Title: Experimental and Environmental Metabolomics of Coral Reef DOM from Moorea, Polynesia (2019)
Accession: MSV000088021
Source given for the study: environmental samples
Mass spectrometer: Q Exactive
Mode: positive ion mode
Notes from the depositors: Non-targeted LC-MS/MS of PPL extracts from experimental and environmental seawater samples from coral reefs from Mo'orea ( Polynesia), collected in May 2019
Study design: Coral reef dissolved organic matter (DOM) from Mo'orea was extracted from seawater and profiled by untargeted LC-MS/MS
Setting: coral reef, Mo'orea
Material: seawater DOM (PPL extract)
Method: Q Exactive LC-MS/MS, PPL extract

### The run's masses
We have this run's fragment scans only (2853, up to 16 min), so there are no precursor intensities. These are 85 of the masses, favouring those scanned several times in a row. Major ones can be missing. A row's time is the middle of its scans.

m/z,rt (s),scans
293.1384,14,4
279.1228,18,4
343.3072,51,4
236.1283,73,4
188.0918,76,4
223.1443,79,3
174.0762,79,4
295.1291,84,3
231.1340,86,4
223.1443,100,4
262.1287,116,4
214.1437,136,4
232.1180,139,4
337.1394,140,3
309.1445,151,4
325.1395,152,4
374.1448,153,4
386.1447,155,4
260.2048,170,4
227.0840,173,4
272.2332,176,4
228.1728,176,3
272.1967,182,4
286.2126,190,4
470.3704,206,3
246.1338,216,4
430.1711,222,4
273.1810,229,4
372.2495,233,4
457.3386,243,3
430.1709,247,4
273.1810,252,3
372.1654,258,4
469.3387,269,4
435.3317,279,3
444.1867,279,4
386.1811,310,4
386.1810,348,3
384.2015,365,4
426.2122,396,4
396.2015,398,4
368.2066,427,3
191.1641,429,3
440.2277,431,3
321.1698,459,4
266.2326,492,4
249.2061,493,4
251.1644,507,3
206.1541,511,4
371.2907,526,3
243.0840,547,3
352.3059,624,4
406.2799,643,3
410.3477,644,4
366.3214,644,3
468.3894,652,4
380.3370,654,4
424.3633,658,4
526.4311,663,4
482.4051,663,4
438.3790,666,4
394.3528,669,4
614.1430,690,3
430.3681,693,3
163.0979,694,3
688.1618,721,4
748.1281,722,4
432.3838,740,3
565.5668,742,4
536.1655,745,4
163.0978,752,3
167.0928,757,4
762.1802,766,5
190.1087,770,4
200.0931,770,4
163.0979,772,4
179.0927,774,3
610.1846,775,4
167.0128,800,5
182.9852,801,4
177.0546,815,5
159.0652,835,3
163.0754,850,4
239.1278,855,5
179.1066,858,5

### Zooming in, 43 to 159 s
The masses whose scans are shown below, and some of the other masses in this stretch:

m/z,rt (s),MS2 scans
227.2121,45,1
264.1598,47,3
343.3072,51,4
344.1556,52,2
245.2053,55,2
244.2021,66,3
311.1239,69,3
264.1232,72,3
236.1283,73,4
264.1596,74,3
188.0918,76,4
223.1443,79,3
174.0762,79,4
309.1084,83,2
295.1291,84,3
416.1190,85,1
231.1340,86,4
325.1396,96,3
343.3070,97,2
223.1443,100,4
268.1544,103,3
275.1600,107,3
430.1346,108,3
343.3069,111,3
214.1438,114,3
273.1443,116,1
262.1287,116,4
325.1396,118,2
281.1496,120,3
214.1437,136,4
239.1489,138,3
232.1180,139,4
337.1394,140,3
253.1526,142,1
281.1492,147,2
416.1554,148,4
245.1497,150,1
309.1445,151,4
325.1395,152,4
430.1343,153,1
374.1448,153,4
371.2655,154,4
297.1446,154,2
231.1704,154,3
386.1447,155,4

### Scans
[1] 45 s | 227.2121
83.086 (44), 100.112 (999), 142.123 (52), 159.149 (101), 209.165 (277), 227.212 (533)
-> C13H27N2O+; most likely C13H26N2O as [M+H]+. No structure assigned. (p = 0.82).
Fragment ions:
  227.212: C13H27N2O+ precursor
  159.149: C8H19N2O+
  142.123: C8H16NO+
  100.112: C6H14N+
  83.086: C6H11+

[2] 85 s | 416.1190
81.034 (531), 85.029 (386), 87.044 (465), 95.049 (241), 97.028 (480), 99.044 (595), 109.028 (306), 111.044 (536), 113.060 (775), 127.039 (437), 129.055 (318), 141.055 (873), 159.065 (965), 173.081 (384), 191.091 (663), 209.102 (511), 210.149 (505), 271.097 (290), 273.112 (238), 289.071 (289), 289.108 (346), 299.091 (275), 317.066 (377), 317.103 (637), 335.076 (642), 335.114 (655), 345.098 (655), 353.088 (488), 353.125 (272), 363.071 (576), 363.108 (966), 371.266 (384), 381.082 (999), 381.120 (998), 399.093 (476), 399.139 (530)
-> Ion formula C17H22NO11+; adduct and structure open. (p = 0.91).
Fragment ions:
  399.093: C17H19O11+
  381.082: C17H17O10+
  363.071: C17H15O9+
  353.088: C16H17O9+
  335.076: C16H15O8+
  317.066: C16H13O7+
  289.108: C16H17O5+
  289.071: C15H13O6+
  273.112: C16H17O4+
  271.097: C16H15O4+
  209.102: C8H17O6+
  191.091: C8H15O5+
  173.081: C8H13O4+
  159.065: C7H11O4+
  141.055: C7H9O3+
  129.055: C6H9O3+
  127.039: C6H7O3+
  113.060: C6H9O2+
  111.044: C6H7O2+
  109.028: C6H5O2+
  99.044: C5H7O2+
  97.028: C5H5O2+
  95.049: C6H7O+
  87.044: C4H7O2+
  85.029: C4H5O2+
  81.034: C5H5O+

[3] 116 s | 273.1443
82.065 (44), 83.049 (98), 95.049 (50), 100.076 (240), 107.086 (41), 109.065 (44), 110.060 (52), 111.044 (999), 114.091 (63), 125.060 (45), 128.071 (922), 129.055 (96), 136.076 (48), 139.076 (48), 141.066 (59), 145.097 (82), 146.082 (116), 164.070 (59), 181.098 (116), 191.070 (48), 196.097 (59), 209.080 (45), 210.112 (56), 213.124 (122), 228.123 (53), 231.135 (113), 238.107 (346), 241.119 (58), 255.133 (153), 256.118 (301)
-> C12H21N2O5+; most likely C12H20N2O5 as [M+H]+. No structure assigned. (p = 0.89).
Fragment ions:
  256.118: C12H18NO5+
  255.133: C12H19N2O4+
  241.119: C11H17N2O4+
  238.107: C12H16NO4+
  231.135: C10H19N2O4+
  228.123: C11H18NO4+
  213.124: C10H17N2O3+
  196.097: C10H14NO3+
  191.070: C11H11O3+
  181.098: C9H13N2O2+
  164.070: C9H10NO2+
  146.082: C6H12NO3+
  145.097: C6H13N2O2+
  141.066: C6H9N2O2+
  139.076: C8H11O2+
  136.076: C8H10NO+
  129.055: C6H9O3+
  128.071: C6H10NO2+
  125.060: C7H9O2+
  114.091: C6H12NO+
  111.044: C6H7O2+
  110.060: C6H8NO+
  109.065: C7H9O+
  107.086: C8H11+
  100.076: C5H10NO+
  95.049: C6H7O+
  83.049: C5H7O+
  82.065: C5H8N+

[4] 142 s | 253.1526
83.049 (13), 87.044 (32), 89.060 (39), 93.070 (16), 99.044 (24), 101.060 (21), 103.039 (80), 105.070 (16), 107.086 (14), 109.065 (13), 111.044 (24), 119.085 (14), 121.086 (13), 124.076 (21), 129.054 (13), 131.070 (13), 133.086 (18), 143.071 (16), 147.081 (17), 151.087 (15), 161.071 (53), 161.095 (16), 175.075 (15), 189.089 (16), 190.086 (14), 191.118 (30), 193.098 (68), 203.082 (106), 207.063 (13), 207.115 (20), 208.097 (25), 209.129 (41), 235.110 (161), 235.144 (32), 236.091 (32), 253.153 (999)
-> Best ion formula, uncertain: C11H22N2NaO3+. Another ion of the same compound would help confirm this.

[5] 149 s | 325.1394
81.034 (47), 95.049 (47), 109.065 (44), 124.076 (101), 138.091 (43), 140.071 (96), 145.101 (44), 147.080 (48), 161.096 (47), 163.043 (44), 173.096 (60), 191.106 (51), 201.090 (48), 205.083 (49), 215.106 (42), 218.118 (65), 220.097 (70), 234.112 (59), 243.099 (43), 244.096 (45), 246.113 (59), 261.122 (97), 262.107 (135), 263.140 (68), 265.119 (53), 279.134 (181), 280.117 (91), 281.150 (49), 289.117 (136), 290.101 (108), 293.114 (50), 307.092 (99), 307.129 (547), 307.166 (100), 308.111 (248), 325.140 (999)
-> Ion formula C15H21N2O6+; adduct and structure open. (p = 0.99).
Fragment ions:
  325.140: C15H21N2O6+ precursor
  307.129: C15H19N2O5+
  293.114: C14H17N2O5+
  281.150: C14H21N2O4+
  279.134: C14H19N2O4+
  265.119: C13H17N2O4+
  263.140: C14H19N2O3+
  262.107: C14H16NO4+
  246.113: C14H16NO3+
  244.096: C14H14NO3+
  234.112: C13H16NO3+
  220.097: C12H14NO3+
  218.118: C13H16NO2+
  173.096: C12H13O+
  161.096: C11H13O+
  147.080: C10H11O+
  145.101: C11H13+
  140.071: C7H10NO2+
  138.091: C8H12NO+
  124.076: C7H10NO+
  109.065: C7H9O+
  95.049: C6H7O+
  81.034: C5H5O+

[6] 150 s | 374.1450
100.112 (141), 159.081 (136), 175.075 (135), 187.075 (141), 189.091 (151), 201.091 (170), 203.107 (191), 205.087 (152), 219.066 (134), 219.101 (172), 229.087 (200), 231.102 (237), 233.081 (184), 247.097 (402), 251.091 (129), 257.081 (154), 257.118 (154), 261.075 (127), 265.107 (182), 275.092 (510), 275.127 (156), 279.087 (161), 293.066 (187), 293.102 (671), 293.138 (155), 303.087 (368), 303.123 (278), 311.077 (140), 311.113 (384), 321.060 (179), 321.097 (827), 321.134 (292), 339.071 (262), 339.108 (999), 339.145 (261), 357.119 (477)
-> Ion formula C16H24NO9+; adduct and structure open. (p = 1.00).
Fragment ions:
  357.119: C16H21O9+
  339.108: C16H19O8+
  321.097: C16H17O7+
  311.113: C15H19O7+
  311.077: C14H15O8+
  303.087: C16H15O6+
  293.102: C15H17O6+
  293.066: C14H13O7+
  279.087: C14H15O6+
  275.092: C15H15O5+
  265.107: C14H17O5+
  257.081: C15H13O4+
  251.091: C13H15O5+
  247.097: C14H15O4+
  233.081: C13H13O4+
  231.102: C14H15O3+
  229.087: C14H13O3+
  219.101: C13H15O3+
  205.087: C12H13O3+
  203.107: C13H15O2+
  201.091: C13H13O2+
  189.091: C12H13O2+
  187.075: C12H11O2+
  175.075: C11H11O2+
  159.081: C11H11O+

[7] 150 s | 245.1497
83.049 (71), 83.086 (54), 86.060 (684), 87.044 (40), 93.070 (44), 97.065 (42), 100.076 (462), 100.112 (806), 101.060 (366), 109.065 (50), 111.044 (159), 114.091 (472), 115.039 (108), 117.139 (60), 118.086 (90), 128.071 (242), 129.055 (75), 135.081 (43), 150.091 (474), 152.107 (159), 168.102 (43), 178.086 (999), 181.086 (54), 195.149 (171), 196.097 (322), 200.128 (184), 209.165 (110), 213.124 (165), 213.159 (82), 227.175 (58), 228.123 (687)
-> Ion formula C11H21N2O4+; adduct and structure open. (p = 0.99).
Fragment ions:
  228.123: C11H18NO4+
  213.124: C10H17N2O3+
  200.128: C10H18NO3+
  196.097: C10H14NO3+
  181.086: C10H13O3+
  178.086: C10H12NO2+
  168.102: C9H14NO2+
  152.107: C9H14NO+
  150.091: C9H12NO+
  135.081: C9H11O+
  129.055: C6H9O3+
  128.071: C6H10NO2+
  118.086: C5H12NO2+
  117.139: C6H17N2+
  115.039: C5H7O3+
  114.091: C6H12NO+
  111.044: C6H7O2+
  109.065: C7H9O+
  101.060: C5H9O2+
  100.112: C6H14N+
  100.076: C5H10NO+
  97.065: C6H9O+
  93.070: C7H9+
  87.044: C4H7O2+
  86.060: C4H8NO+
  83.086: C6H11+
  83.049: C5H7O+

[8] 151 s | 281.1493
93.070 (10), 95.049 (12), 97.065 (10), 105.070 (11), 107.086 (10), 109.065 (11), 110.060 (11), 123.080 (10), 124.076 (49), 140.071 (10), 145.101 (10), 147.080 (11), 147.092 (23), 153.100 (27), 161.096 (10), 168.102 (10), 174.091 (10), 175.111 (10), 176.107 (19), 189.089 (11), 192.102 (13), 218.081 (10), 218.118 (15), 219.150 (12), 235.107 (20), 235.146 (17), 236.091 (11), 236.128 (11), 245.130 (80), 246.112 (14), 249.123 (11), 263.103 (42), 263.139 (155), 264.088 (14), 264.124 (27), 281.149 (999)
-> Ion formula C14H21N2O4+; adduct and structure open. (p = 0.91).
Fragment ions:
  281.149: C14H21N2O4+ precursor
  264.124: C14H18NO4+
  263.139: C14H19N2O3+
  249.123: C13H17N2O3+
  246.112: C14H16NO3+
  236.128: C13H18NO3+
  236.091: C12H14NO4+
  235.107: C12H15N2O3+
  219.150: C13H19N2O+
  218.118: C13H16NO2+
  218.081: C12H12NO3+
  192.102: C11H14NO2+
  176.107: C11H14NO+
  175.111: C12H15O+
  174.091: C11H12NO+
  168.102: C9H14NO2+
  161.096: C11H13O+
  147.092: C9H11N2+
  147.080: C10H11O+
  145.101: C11H13+
  140.071: C7H10NO2+
  124.076: C7H10NO+
  123.080: C8H11O+
  110.060: C6H8NO+
  109.065: C7H9O+
  107.086: C8H11+
  105.070: C8H9+
  97.065: C6H9O+
  95.049: C6H7O+
  93.070: C7H9+

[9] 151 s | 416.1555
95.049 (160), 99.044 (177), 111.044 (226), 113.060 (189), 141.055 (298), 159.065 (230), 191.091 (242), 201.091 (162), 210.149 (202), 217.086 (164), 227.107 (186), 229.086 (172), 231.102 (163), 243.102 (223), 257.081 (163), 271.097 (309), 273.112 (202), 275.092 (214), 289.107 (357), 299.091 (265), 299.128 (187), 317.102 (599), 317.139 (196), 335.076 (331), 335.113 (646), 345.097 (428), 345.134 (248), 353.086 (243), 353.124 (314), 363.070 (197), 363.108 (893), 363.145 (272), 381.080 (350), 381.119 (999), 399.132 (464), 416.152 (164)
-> Ion formula C18H26NO10+; adduct and structure open. (p = 1.00).
Fragment ions:
  416.152: C18H26NO10+ precursor
  381.119: C18H21O9+
  363.108: C18H19O8+
  353.086: C16H17O9+
  345.097: C18H17O7+
  335.113: C17H19O7+
  335.076: C16H15O8+
  317.102: C17H17O6+
  299.091: C17H15O5+
  289.107: C16H17O5+
  275.092: C15H15O5+
  273.112: C16H17O4+
  271.097: C16H15O4+
  257.081: C15H13O4+
  243.102: C15H15O3+
  231.102: C14H15O3+
  227.107: C15H15O2+
  217.086: C13H13O3+
  210.149: C12H20NO2+
  201.091: C13H13O2+
  191.091: C8H15O5+
  159.065: C7H11O4+
  141.055: C7H9O3+
  113.060: C6H9O2+
  111.044: C6H7O2+
  99.044: C5H7O2+
  95.049: C6H7O+

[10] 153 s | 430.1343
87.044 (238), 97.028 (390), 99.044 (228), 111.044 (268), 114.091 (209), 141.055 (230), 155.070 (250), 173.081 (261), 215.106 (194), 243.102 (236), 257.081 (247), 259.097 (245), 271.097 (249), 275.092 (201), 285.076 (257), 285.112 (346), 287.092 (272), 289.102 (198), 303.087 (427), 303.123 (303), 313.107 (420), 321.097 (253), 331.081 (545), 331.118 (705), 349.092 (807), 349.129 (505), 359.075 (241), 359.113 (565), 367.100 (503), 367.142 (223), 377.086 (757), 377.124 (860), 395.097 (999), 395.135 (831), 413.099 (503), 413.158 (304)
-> Ion formula C18H24NO11+; adduct and structure open. (p = 0.98).
Fragment ions:
  395.097: C18H19O10+
  377.086: C18H17O9+
  349.092: C17H17O8+
  331.081: C17H15O7+
  321.097: C16H17O7+
  303.123: C17H19O5+
  303.087: C16H15O6+
  287.092: C16H15O5+
  285.112: C17H17O4+
  285.076: C16H13O5+
  275.092: C15H15O5+
  271.097: C16H15O4+
  259.097: C15H15O4+
  257.081: C15H13O4+
  243.102: C15H15O3+
  215.106: C14H15O2+
  173.081: C8H13O4+
  155.070: C8H11O3+
  141.055: C7H9O3+
  111.044: C6H7O2+
  99.044: C5H7O2+
  97.028: C5H5O2+
  87.044: C4H7O2+

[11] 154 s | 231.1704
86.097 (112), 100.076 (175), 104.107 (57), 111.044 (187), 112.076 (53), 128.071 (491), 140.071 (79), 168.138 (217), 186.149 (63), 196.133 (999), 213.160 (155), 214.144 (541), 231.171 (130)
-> C11H23N2O3+; most likely C11H22N2O3 as [M+H]+. No structure assigned. (p = 0.70). Likely class: Fatty Acyls.
Fragment ions:
  231.171: C11H23N2O3+ precursor
  214.144: C11H20NO3+
  213.160: C11H21N2O2+
  196.133: C11H18NO2+
  186.149: C10H20NO2+
  168.138: C10H18NO+
  128.071: C6H10NO2+
  112.076: C6H10NO+
  111.044: C6H7O2+
  104.107: C5H14NO+
  100.076: C5H10NO+
  86.097: C5H12N+
Ranked candidates for C11H22N2O3 [M+H]+:
  NC(=O)CCCCC(=O)NCCCCCO (in silico) (0.14)
  not listed (0.86)

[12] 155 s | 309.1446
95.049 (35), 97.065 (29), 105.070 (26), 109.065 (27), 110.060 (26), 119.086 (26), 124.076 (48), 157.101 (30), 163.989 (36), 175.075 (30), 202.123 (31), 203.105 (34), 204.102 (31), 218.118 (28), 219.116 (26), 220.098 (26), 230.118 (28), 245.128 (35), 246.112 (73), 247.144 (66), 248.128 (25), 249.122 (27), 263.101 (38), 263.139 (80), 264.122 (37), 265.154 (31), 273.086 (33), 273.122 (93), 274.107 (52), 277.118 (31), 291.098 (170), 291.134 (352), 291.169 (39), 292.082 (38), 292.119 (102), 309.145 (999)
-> Ion formula C15H21N2O5+; adduct and structure open. (p = 0.99).
Fragment ions:
  309.145: C15H21N2O5+ precursor
  291.134: C15H19N2O4+
  277.118: C14H17N2O4+
  274.107: C15H16NO4+
  265.154: C14H21N2O3+
  263.139: C14H19N2O3+
  248.128: C14H18NO3+
  247.144: C14H19N2O2+
  246.112: C14H16NO3+
  245.128: C14H17N2O2+
  230.118: C14H16NO2+
  218.118: C13H16NO2+
  204.102: C12H14NO2+
  202.123: C13H16NO+
  175.075: C11H11O2+
  157.101: C12H13+
  124.076: C7H10NO+
  119.086: C9H11+
  110.060: C6H8NO+
  109.065: C7H9O+
  105.070: C8H9+
  97.065: C6H9O+
  95.049: C6H7O+

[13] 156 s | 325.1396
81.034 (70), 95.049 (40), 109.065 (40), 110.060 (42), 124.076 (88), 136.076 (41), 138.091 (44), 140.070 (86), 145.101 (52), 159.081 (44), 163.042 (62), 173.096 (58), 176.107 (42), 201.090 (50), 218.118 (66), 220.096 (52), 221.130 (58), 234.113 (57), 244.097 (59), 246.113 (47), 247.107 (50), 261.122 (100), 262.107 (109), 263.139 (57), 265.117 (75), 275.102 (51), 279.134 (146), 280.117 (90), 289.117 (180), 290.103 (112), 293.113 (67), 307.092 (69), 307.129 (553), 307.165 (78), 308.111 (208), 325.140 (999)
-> Ion formula C15H21N2O6+; adduct and structure open. (p = 0.99).
Fragment ions:
  325.140: C15H21N2O6+ precursor
  307.129: C15H19N2O5+
  293.113: C14H17N2O5+
  290.103: C15H16NO5+
  279.134: C14H19N2O4+
  275.102: C14H15N2O4+
  263.139: C14H19N2O3+
  262.107: C14H16NO4+
  246.113: C14H16NO3+
  244.097: C14H14NO3+
  234.113: C13H16NO3+
  220.096: C12H14NO3+
  218.118: C13H16NO2+
  201.090: C13H13O2+
  176.107: C11H14NO+
  173.096: C12H13O+
  159.081: C11H11O+
  145.101: C11H13+
  140.070: C7H10NO2+
  138.091: C8H12NO+
  136.076: C8H10NO+
  124.076: C7H10NO+
  110.060: C6H8NO+
  109.065: C7H9O+
  95.049: C6H7O+
  81.034: C5H5O+

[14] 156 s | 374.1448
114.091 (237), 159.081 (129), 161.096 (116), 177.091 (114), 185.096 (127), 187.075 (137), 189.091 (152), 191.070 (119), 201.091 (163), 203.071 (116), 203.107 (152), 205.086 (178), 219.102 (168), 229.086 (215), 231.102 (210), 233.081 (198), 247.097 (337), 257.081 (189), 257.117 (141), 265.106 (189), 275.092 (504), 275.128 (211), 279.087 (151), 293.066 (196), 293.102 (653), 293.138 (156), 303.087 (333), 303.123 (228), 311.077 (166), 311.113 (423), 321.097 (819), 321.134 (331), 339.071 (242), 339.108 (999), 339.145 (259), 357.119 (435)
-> Ion formula C16H24NO9+; adduct and structure open. (p = 1.00).
Fragment ions:
  357.119: C16H21O9+
  339.108: C16H19O8+
  321.097: C16H17O7+
  311.113: C15H19O7+
  311.077: C14H15O8+
  303.087: C16H15O6+
  293.102: C15H17O6+
  293.066: C14H13O7+
  279.087: C14H15O6+
  275.092: C15H15O5+
  265.106: C14H17O5+
  257.081: C15H13O4+
  247.097: C14H15O4+
  233.081: C13H13O4+
  231.102: C14H15O3+
  229.086: C14H13O3+
  219.102: C13H15O3+
  205.086: C12H13O3+
  203.107: C13H15O2+
  203.071: C12H11O3+
  201.091: C13H13O2+
  191.070: C11H11O3+
  189.091: C12H13O2+
  187.075: C12H11O2+
  185.096: C13H13O+
  177.091: C11H13O2+
  161.096: C11H13O+
  159.081: C11H11O+

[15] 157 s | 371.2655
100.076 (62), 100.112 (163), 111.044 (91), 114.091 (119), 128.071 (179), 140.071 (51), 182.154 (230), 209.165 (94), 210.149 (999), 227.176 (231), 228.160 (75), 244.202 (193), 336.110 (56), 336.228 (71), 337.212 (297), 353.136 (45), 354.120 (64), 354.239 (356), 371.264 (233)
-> Ion formula C18H35N4O4+; adduct and structure open. (p = 1.00).
Fragment ions:
  371.264: C18H35N4O4+ precursor
  354.239: C18H32N3O4+
  336.228: C18H30N3O3+
  244.202: C12H26N3O2+
  228.160: C12H22NO3+
  227.176: C12H23N2O2+
  210.149: C12H20NO2+
  209.165: C12H21N2O+
  182.154: C11H20NO+
  140.071: C7H10NO2+
  128.071: C6H10NO2+
  114.091: C6H12NO+
  111.044: C6H7O2+
  100.112: C6H14N+
  100.076: C5H10NO+

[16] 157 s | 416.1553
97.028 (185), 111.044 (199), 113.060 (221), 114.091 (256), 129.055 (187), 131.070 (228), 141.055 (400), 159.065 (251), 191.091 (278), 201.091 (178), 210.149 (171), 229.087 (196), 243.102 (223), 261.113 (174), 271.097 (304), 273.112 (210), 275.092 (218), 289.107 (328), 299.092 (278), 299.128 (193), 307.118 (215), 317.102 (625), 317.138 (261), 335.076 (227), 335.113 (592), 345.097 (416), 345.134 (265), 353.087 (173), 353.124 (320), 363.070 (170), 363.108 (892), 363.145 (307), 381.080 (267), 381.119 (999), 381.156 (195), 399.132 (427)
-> Ion formula C18H26NO10+; adduct and structure open. (p = 1.00).
Fragment ions:
  381.119: C18H21O9+
  363.108: C18H19O8+
  353.124: C17H21O8+
  353.087: C16H17O9+
  345.097: C18H17O7+
  335.113: C17H19O7+
  335.076: C16H15O8+
  317.102: C17H17O6+
  307.118: C16H19O6+
  299.092: C17H15O5+
  289.107: C16H17O5+
  275.092: C15H15O5+
  273.112: C16H17O4+
  271.097: C16H15O4+
  261.113: C15H17O4+
  243.102: C15H15O3+
  210.149: C12H20NO2+
  201.091: C13H13O2+
  191.091: C8H15O5+
  159.065: C7H11O4+
  141.055: C7H9O3+
  131.070: C6H11O3+
  129.055: C6H9O3+
  113.060: C6H9O2+
  111.044: C6H7O2+
  97.028: C5H5O2+

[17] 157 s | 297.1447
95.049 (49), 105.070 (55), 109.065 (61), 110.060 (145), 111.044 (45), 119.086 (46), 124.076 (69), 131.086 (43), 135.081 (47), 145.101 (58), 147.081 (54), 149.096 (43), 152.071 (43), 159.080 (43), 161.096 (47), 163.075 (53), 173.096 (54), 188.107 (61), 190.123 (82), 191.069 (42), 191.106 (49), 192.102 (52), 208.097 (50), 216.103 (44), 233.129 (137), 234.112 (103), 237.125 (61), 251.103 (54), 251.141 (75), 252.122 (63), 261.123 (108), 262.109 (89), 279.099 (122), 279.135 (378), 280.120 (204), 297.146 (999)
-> Ion formula C14H21N2O5+; adduct and structure open. (p = 0.99).
Fragment ions:
  297.146: C14H21N2O5+ precursor
  279.135: C14H19N2O4+
  261.123: C14H17N2O3+
  251.103: C12H15N2O4+
  234.112: C13H16NO3+
  233.129: C13H17N2O2+
  216.103: C13H14NO2+
  208.097: C11H14NO3+
  192.102: C11H14NO2+
  191.106: C12H15O2+
  190.123: C12H16NO+
  188.107: C12H14NO+
  173.096: C12H13O+
  163.075: C10H11O2+
  161.096: C11H13O+
  159.080: C11H11O+
  152.071: C8H10NO2+
  149.096: C10H13O+
  147.081: C10H11O+
  145.101: C11H13+
  135.081: C9H11O+
  131.086: C10H11+
  124.076: C7H10NO+
  119.086: C9H11+
  111.044: C6H7O2+
  110.060: C6H8NO+
  109.065: C7H9O+
  105.070: C8H9+
  95.049: C6H7O+

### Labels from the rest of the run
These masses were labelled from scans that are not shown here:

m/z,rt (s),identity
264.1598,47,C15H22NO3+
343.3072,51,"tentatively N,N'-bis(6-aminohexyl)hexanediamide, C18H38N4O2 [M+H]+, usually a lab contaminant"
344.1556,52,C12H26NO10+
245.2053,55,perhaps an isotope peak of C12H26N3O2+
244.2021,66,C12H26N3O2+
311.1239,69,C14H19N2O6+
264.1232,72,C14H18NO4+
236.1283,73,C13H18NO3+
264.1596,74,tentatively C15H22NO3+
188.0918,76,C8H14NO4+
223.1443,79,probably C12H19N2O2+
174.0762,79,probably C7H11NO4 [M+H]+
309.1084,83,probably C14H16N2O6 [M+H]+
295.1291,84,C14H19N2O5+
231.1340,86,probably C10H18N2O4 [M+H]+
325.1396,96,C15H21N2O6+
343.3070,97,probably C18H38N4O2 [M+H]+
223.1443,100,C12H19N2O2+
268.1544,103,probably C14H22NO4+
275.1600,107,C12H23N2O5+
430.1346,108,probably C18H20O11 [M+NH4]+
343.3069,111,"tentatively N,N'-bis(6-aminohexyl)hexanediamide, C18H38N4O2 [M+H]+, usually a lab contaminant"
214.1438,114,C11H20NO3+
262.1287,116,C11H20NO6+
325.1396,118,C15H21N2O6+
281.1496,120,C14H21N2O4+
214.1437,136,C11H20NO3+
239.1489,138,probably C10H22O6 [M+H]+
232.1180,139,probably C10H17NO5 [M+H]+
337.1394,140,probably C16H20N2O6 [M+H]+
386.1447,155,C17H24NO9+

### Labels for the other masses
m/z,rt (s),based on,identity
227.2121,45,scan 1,probably C13H26N2O [M+H]+
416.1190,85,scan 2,C17H22NO11+
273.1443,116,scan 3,probably C12H20N2O5 [M+H]+
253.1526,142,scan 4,tentatively C11H22N2NaO3+
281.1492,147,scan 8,C14H21N2O4+
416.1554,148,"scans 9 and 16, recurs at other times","C18H26NO10+ (perhaps background, or a peak's tail)"
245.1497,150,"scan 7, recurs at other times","C11H21N2O4+ (perhaps background, or a peak's tail)"
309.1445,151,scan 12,C15H21N2O5+
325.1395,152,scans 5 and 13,C15H21N2O6+
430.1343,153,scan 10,C18H24NO11+
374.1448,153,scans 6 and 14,C16H24NO9+
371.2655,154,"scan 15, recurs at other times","C18H35N4O4+ (perhaps background, or a peak's tail)"
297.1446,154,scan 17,C14H21N2O5+
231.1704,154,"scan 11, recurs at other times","probably C11H22N2O3 [M+H]+ (perhaps background, or a peak's tail)"